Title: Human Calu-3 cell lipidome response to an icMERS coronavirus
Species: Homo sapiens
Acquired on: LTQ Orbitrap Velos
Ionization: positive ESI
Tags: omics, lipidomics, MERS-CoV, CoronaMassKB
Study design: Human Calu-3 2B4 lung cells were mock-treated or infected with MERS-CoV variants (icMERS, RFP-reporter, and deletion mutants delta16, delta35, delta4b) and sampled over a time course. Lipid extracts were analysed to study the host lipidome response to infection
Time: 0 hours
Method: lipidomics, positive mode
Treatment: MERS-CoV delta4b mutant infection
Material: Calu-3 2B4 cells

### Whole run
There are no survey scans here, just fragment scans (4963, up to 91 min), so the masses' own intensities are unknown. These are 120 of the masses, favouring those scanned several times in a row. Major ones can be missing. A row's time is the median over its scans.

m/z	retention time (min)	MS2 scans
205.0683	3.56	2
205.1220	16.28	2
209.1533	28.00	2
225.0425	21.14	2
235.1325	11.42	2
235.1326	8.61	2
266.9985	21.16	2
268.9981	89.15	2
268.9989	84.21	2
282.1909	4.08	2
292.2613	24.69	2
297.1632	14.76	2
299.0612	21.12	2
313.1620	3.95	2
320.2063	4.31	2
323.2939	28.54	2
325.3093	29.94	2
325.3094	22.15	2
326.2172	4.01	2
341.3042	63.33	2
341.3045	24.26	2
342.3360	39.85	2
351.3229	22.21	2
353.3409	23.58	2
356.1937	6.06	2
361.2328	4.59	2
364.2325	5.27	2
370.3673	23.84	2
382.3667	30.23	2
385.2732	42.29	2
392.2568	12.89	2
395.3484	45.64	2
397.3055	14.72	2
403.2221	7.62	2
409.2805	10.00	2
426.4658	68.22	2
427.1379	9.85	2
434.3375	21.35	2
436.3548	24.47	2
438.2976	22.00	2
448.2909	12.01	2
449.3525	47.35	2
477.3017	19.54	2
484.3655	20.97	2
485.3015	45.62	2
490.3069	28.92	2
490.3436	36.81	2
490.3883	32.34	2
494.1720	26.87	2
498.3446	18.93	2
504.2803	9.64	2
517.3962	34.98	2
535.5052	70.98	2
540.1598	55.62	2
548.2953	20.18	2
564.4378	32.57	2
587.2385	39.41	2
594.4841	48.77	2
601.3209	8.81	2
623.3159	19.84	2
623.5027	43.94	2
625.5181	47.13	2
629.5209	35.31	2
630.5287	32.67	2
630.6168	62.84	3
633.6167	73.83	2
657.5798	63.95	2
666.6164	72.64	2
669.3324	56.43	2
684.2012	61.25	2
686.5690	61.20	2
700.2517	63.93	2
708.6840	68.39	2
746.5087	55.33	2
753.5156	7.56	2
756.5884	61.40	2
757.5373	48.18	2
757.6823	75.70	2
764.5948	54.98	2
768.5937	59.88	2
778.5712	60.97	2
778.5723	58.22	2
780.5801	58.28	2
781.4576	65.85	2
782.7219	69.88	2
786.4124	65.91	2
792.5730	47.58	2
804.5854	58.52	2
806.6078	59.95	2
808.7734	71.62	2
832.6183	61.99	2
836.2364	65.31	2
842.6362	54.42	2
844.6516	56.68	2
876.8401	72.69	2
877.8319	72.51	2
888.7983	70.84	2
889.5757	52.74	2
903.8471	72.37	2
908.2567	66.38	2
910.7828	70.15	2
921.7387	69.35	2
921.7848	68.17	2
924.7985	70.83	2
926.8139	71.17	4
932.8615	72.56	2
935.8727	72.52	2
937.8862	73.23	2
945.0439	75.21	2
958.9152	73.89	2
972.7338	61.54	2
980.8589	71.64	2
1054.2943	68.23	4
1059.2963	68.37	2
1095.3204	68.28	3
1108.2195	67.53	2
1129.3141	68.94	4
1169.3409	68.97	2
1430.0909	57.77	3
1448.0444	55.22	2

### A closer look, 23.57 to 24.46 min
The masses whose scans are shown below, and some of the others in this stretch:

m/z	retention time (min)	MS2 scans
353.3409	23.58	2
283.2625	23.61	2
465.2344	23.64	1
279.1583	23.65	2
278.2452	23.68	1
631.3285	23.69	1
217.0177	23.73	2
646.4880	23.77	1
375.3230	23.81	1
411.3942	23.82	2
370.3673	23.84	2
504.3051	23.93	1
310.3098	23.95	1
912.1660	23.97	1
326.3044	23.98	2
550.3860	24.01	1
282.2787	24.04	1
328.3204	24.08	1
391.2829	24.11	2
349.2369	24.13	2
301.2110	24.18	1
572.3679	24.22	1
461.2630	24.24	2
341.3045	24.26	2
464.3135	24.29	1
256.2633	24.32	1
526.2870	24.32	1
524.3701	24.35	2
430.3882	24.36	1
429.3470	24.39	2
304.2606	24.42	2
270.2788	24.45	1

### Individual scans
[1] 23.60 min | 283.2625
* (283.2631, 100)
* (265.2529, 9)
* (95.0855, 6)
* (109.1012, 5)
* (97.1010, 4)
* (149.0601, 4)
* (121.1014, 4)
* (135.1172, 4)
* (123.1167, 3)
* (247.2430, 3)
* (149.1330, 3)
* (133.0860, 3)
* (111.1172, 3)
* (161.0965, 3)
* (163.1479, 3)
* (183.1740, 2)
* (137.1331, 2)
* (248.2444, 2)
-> C18H35O2+; most likely C18H34O2 as [M+H]+. No structure assigned. Estimated probability 0.88.
Fragment ions:
m/z 283.2631 C18H35O2+ (precursor)
m/z 265.2529 C18H33O+ loss of H2O
m/z 247.2430 C18H31+ loss of 2 H2O
m/z 183.1740 C12H23O+ loss of C6H12O
m/z 149.1330 C11H17+
m/z 137.1331 C10H17+ loss of C8H18O2
m/z 135.1172 C10H15+
m/z 123.1167 C9H15+ loss of C9H20O2
m/z 121.1014 C9H13+
m/z 111.1172 C8H15+ loss of C10H20O2
m/z 109.1012 C8H13+ loss of C10H22O2
m/z 97.1010 C7H13+ loss of C11H22O2
m/z 95.0855 C7H11+ loss of C11H24O2

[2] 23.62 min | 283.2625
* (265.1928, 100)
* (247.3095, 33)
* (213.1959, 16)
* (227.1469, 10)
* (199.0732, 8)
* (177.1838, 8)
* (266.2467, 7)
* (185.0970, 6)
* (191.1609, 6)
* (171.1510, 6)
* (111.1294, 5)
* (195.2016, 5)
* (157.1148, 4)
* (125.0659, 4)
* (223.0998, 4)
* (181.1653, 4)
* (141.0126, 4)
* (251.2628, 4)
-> Tentative composition C18H35O2+. Some main peaks are unassigned, so the spectrum may be mixed.

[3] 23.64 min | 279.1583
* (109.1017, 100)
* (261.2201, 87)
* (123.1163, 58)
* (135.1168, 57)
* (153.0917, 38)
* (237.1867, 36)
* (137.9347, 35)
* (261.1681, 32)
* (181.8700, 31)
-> Composition C16H23O4+; not identified further. Estimated probability 0.96.
Fragment ions:
m/z 153.0917 C9H13O2+ loss of C7H10O2
m/z 135.1168 C10H15+ loss of C6H8O4
m/z 123.1163 C9H15+ loss of C7H8O4
m/z 109.1017 C8H13+ loss of C8H10O4

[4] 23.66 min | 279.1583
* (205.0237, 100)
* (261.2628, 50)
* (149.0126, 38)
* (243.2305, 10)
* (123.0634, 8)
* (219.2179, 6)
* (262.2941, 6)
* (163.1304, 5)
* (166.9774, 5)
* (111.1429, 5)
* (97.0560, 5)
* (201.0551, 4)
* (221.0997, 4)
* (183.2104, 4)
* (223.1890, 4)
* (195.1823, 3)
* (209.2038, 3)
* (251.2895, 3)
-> Composition C16H23O4+; not identified further. A better scan would help confirm this. Some main peaks are unassigned, so the spectrum may be mixed.

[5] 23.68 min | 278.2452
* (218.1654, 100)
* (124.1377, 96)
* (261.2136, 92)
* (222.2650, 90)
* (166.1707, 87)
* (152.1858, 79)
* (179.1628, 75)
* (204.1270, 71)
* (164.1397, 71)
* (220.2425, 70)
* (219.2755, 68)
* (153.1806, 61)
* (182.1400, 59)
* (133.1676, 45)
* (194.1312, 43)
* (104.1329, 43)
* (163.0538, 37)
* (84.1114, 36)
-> Tentative composition C16H33NNaO+. Another ion of the same compound would help confirm this. Some main peaks are unassigned, so the spectrum may be mixed.

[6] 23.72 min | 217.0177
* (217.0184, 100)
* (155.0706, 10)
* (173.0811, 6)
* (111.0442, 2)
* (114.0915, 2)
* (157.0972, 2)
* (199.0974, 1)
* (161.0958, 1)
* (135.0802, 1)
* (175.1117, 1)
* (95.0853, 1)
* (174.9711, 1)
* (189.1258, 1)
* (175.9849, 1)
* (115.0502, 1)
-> By mass alone: 111.0442 C6H7O2+.

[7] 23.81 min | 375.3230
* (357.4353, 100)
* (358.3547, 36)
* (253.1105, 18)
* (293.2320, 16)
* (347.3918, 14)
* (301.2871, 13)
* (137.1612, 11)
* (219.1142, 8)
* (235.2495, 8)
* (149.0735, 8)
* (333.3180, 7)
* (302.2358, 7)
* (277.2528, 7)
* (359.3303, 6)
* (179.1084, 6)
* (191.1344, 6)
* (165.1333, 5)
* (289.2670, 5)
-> Composition C23H44NaO2+; not identified further. Another ion of the same compound would help confirm this. Some main peaks are unassigned, so the spectrum may be mixed.

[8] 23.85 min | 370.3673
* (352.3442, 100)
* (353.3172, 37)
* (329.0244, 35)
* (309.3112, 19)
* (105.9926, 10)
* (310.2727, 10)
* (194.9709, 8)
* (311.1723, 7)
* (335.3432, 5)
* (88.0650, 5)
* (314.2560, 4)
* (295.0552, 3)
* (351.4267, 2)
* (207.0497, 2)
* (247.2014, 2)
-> Tentative composition C23H48NO2+. Some main peaks are unassigned, so the spectrum may be mixed.

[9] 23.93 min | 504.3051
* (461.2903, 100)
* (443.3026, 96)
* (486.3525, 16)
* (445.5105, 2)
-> Composition C23H48NNaO7P+; not identified further. A better scan would help confirm this.

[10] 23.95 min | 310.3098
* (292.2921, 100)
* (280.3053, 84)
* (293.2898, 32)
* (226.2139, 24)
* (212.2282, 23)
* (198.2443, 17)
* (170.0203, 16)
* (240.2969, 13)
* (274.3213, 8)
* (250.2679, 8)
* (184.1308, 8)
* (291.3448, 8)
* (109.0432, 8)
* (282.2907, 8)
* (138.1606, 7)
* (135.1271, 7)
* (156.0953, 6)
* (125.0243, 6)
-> Tentative composition C20H40NO+. Some main peaks are unassigned, so the spectrum may be mixed.

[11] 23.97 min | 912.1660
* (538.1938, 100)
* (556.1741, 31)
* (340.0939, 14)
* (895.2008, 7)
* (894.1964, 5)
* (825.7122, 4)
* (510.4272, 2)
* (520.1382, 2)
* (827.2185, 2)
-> [M+H]+ of C27H44N7O20P3S; best candidate, uncertain: 3-Hydroxy-3-methylglutaryl-CoA, CC(O)(CC(=O)O)CC(=O)SCCNC(=O)CCNC(=O)C(O)C(C)(C)COP(=O)(O)OP(=O)(O)OCC1OC(n2cnc3c(N)ncnc32)C(O)C1OP(=O)(O)O. A better scan would help confirm this. Estimated probability 0.51.
Possible structures for C27H44N7O20P3S [M+H]+ (probability):
51% 3-Hydroxy-3-methylglutaryl-CoA, CC(O)(CC(=O)O)CC(=O)SCCNC(=O)CCNC(=O)C(O)C(C)(C)COP(=O)(O)OP(=O)(O)OCC1OC(n2cnc3c(N)ncnc32)C(O)C1OP(=O)(O)O
7% 3-Hydroxyadipyl-CoA, CC(C)(COP(=O)(O)OP(=O)(O)OCC1OC(n2cnc3c(N)ncnc32)C(O)C1OP(=O)(O)O)C(O)C(=O)NCCC(=O)NCCSC(=O)CC(O)CCC(=O)O
3% 2-hydroxyadipoyl-CoA, CC(C)(COP(=O)(O)OP(=O)(O)OCC1OC(n2cnc3c(N)ncnc32)C(O)C1OP(=O)(O)O)C(O)C(=O)NCCC(=O)NCCSC(=O)C(O)CCCC(=O)O
3% CC(O)(CCC(=O)SCCNC(=O)CCNC(=O)C(O)C(C)(C)COP(=O)(O)OP(=O)(O)OCC1OC(n2cnc3c(N)ncnc32)C(O)C1OP(=O)(O)O)C(=O)O
36% something else

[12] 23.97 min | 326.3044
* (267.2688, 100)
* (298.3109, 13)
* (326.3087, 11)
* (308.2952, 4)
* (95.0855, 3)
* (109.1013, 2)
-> C20H40NO2+; most likely C20H39NO2 as [M+H]+. No structure assigned. Estimated probability 0.74.
Fragment ions:
m/z 326.3087 C20H40NO2+ (precursor)
m/z 308.2952 C20H38NO+ loss of H2O
m/z 298.3109 C19H40NO+ loss of CO
m/z 267.2688 C18H35O+ loss of C2H5NO
Possible structures for C20H39NO2 [M+H]+ (probability):
26% N-(2-oxoethyl)octadecanamide, CCCCCCCCCCCCCCCCCC(=O)NCC=O
74% something else

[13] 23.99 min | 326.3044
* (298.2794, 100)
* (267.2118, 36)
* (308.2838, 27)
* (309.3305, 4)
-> Tentative composition C20H40NO2+. Some main peaks are unassigned, so the spectrum may be mixed.

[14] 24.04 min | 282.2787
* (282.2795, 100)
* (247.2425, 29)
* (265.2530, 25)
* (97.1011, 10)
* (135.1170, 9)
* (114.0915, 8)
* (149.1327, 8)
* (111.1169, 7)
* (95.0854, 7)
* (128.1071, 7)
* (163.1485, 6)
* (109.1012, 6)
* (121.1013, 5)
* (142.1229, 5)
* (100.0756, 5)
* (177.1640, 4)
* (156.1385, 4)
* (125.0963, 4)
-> A weak lead: FA 18:1 amide, C18H35NO, [M+H]+. Estimated probability 0.61.
Fragment ions:
m/z 282.2795 C18H36NO+ (precursor)
m/z 265.2530 C18H33O+ loss of NH3
m/z 247.2425 C18H31+ loss of H2O + NH3
m/z 156.1385 C9H18NO+ loss of C9H18
m/z 149.1327 C11H17+
m/z 142.1229 C8H16NO+ loss of C10H20
m/z 135.1170 C10H15+
m/z 128.1071 C7H14NO+ loss of C11H22
m/z 125.0963 C8H13O+ loss of C10H23N
m/z 121.1013 C9H13+
m/z 114.0915 C6H12NO+ loss of C12H24
m/z 111.1169 C8H15+ loss of C10H21NO
m/z 109.1012 C8H13+ loss of C10H23NO
m/z 100.0756 C5H10NO+ loss of C13H26
m/z 97.1011 C7H13+ loss of C11H23NO
m/z 95.0854 C7H11+ loss of C11H25NO

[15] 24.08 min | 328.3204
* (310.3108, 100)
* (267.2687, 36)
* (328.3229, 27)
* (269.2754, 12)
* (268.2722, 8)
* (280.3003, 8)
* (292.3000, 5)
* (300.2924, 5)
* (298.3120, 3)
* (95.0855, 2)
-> Tentatively NAE 18:0, CCCCCCCCCCCCCCCCCC(=O)NCCO or a related isomer (C20H41NO2, [M+H]+). Estimated probability 0.55.
Fragment ions:
m/z 328.3229 C20H42NO2+ (precursor)
m/z 310.3108 C20H40NO+ loss of H2O
m/z 292.3000 C20H38N+ loss of 2 H2O
m/z 280.3003 C19H38N+ loss of CH4O2
m/z 267.2687 C18H35O+ loss of C2H7NO
Possible structures for C20H41NO2 [M+H]+ (probability):
17% NAE 18:0, CCCCCCCCCCCCCCCCCC(=O)NCCO
7% N-(hydroxymethyl)-N-methyloctadecanamide, CCCCCCCCCCCCCCCCCC(=O)N(C)CO
76% something else

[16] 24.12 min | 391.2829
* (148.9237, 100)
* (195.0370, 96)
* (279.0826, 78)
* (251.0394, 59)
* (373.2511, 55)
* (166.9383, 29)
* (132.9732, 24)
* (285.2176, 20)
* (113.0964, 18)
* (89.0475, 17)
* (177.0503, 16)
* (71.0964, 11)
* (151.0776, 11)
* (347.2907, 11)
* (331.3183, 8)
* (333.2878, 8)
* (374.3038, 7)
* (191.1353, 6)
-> Composition C24H39O4+; not identified further. A better scan would help confirm this. Some main peaks are unassigned, so the spectrum may be mixed.

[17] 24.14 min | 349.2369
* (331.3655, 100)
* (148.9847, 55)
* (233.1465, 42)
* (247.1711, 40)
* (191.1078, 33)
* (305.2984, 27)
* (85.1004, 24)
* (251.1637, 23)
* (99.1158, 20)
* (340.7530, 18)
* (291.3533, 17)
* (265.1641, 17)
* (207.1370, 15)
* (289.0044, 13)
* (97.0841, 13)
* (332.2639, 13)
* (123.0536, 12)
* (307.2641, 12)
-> Tentative composition C21H33O4+. A better scan would help confirm this. Some main peaks are unassigned, so the spectrum may be mixed.

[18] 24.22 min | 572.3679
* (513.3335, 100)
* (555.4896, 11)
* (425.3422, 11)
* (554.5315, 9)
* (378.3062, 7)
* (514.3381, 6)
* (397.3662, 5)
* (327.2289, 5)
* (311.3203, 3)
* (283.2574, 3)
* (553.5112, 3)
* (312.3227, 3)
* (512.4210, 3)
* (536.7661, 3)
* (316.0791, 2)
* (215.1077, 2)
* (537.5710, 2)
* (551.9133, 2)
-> A weak lead: LPC 20:1, C28H56NO7P, [M+Na]+. Another ion of the same compound would help confirm this. Estimated probability 0.52.
Fragment ions:
m/z 397.3662 C25H49O3+ loss of C3H7NNaO4P
m/z 327.2289 C15H36O5P+

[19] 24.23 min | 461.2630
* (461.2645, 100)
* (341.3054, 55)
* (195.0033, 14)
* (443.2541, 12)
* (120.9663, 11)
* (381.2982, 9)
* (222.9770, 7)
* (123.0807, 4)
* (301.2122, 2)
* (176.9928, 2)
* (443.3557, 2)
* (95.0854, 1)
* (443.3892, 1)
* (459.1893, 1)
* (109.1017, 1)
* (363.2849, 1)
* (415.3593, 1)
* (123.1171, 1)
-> [M+Na]+ of LPA 18:0, C21H43O7P; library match, given at the level the spectrum supports. Class: lysophosphatidic acid.
Fragment ions:
m/z 461.2645 C21H43NaO7P+ (precursor)
m/z 443.2541 C21H41NaO6P+ loss of H2O
m/z 381.2982 C21H42NaO4+ loss of HPO3
m/z 195.0033 C3H9NaO6P+
m/z 176.9928 C3H7NaO5P+
m/z 109.1017 C8H13+
m/z 95.0854 C7H11+

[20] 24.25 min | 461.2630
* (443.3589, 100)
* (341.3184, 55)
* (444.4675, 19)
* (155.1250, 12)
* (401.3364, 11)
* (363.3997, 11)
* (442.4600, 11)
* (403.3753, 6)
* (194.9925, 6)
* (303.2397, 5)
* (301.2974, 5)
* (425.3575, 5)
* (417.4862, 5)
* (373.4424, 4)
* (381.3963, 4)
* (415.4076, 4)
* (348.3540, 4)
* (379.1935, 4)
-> Composition C21H43NaO7P+; not identified further. A better scan would help confirm this. Some main peaks are unassigned, so the spectrum may be mixed.

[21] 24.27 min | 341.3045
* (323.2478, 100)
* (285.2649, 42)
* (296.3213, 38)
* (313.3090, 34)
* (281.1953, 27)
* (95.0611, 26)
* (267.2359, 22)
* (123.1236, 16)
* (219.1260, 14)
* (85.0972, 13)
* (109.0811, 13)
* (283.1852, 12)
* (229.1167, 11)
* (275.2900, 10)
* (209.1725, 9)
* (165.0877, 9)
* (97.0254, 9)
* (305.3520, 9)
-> Tentative composition C21H41O3+. Some main peaks are unassigned, so the spectrum may be mixed.

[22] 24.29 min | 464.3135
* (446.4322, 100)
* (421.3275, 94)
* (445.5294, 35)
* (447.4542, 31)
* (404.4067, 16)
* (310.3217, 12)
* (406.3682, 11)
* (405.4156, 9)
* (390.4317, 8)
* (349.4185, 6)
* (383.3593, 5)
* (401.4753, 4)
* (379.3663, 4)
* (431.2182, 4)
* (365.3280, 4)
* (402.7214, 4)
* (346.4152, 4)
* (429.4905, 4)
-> Tentative composition C23H47NO6P+. A better scan would help confirm this. Some main peaks are unassigned, so the spectrum may be mixed.

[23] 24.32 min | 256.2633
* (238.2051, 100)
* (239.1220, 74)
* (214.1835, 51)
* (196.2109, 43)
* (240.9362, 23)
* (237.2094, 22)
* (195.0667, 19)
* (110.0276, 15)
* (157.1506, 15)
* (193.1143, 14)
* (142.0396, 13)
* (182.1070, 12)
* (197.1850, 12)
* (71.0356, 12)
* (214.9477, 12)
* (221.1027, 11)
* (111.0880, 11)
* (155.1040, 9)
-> Tentative composition C16H34NO+. A better scan would help confirm this. Some main peaks are unassigned, so the spectrum may be mixed.

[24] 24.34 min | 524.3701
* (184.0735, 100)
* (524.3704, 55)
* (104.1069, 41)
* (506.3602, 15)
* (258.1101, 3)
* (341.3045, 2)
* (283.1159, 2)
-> Level 3: LPC 18:0 | C26H54NO7P | [M+H]+.
Fragment ions:
m/z 524.3704 C26H55NO7P+ (precursor)
m/z 506.3602 C26H53NO6P+ loss of H2O
m/z 184.0735 C5H15NO4P+
m/z 104.1069 C5H14NO+

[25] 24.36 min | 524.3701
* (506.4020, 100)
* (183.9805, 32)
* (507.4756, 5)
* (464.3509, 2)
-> Composition C26H55NO7P+; not identified further. Some main peaks are unassigned, so the spectrum may be mixed.

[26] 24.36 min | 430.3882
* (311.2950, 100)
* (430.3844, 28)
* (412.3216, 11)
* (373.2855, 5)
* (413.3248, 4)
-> Tentative composition C25H52NO4+. A better scan would help confirm this. Estimated probability 0.86.
Fragment ions:
m/z 311.2950 C20H39O2+ loss of C5H13NO2

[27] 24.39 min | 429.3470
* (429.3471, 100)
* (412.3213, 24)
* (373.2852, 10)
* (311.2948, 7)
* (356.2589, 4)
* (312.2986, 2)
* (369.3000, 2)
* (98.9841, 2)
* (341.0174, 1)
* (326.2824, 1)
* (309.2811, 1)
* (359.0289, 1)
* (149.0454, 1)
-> Tentative composition C27H45N2O2+. Estimated probability 0.62.
Fragment ions:
m/z 429.3471 C27H45N2O2+ (precursor)
m/z 412.3213 C27H42NO2+ loss of NH3
m/z 373.2852 C23H37N2O2+ loss of C4H8
m/z 356.2589 C23H34NO2+ loss of C4H11N
m/z 311.2948 C20H39O2+ loss of C7H6N2

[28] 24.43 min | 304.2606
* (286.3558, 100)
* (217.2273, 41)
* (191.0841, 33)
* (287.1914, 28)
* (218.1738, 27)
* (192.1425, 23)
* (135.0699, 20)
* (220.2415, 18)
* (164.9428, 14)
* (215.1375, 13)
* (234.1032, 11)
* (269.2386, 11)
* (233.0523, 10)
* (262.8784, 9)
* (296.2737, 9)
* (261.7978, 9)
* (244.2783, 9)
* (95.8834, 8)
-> Composition C18H35NNaO+; not identified further. Another ion of the same compound would help confirm this. Some main peaks are unassigned, so the spectrum may be mixed.

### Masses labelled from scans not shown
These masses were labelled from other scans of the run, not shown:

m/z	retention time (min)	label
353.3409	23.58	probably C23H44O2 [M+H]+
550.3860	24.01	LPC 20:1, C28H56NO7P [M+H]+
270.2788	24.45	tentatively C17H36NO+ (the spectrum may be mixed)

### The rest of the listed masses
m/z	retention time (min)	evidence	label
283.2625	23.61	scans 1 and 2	probably C18H34O2 [M+H]+
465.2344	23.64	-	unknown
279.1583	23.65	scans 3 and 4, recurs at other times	C16H23O4+ (perhaps background, or a peak's tail)
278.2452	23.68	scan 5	tentatively C16H33NNaO+ (the spectrum may be mixed)
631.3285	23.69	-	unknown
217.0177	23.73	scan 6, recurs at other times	unknown (perhaps background, or a peak's tail)
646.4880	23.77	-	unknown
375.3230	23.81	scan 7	probably C23H44NaO2+ (the spectrum may be mixed)
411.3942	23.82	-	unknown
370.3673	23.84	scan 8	tentatively C23H48NO2+ (the spectrum may be mixed)
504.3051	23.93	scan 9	probably C23H48NNaO7P+
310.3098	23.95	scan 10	tentatively C20H40NO+ (the spectrum may be mixed)
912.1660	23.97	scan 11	tentatively 3-Hydroxy-3-methylglutaryl-CoA, C27H44N7O20P3S [M+H]+
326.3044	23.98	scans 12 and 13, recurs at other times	probably C20H39NO2 [M+H]+ (perhaps background, or a peak's tail)
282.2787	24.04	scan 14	tentatively FA 18:1 amide, C18H35NO [M+H]+, usually a lab contaminant
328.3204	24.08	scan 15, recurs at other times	tentatively NAE 18:0 or an isomer, C20H41NO2 [M+H]+ (perhaps background, or a peak's tail)
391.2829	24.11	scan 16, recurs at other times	probably C24H39O4+ (the spectrum may be mixed) (perhaps background, or a peak's tail)
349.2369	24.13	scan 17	tentatively C21H33O4+ (the spectrum may be mixed)
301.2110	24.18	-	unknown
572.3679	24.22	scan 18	tentatively LPC 20:1, C28H56NO7P [M+Na]+
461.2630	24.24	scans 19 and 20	putatively LPA 18:0, C21H43O7P [M+Na]+
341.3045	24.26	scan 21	tentatively C21H41O3+ (the spectrum may be mixed)
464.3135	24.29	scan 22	tentatively C23H47NO6P+ (the spectrum may be mixed)
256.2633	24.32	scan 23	tentatively C16H34NO+ (the spectrum may be mixed)
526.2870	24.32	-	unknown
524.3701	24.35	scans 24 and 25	LPC 18:0, C26H54NO7P [M+H]+
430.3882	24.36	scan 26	tentatively C25H52NO4+
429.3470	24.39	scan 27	tentatively C27H45N2O2+
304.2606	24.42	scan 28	probably C18H35NNaO+ (the spectrum may be mixed)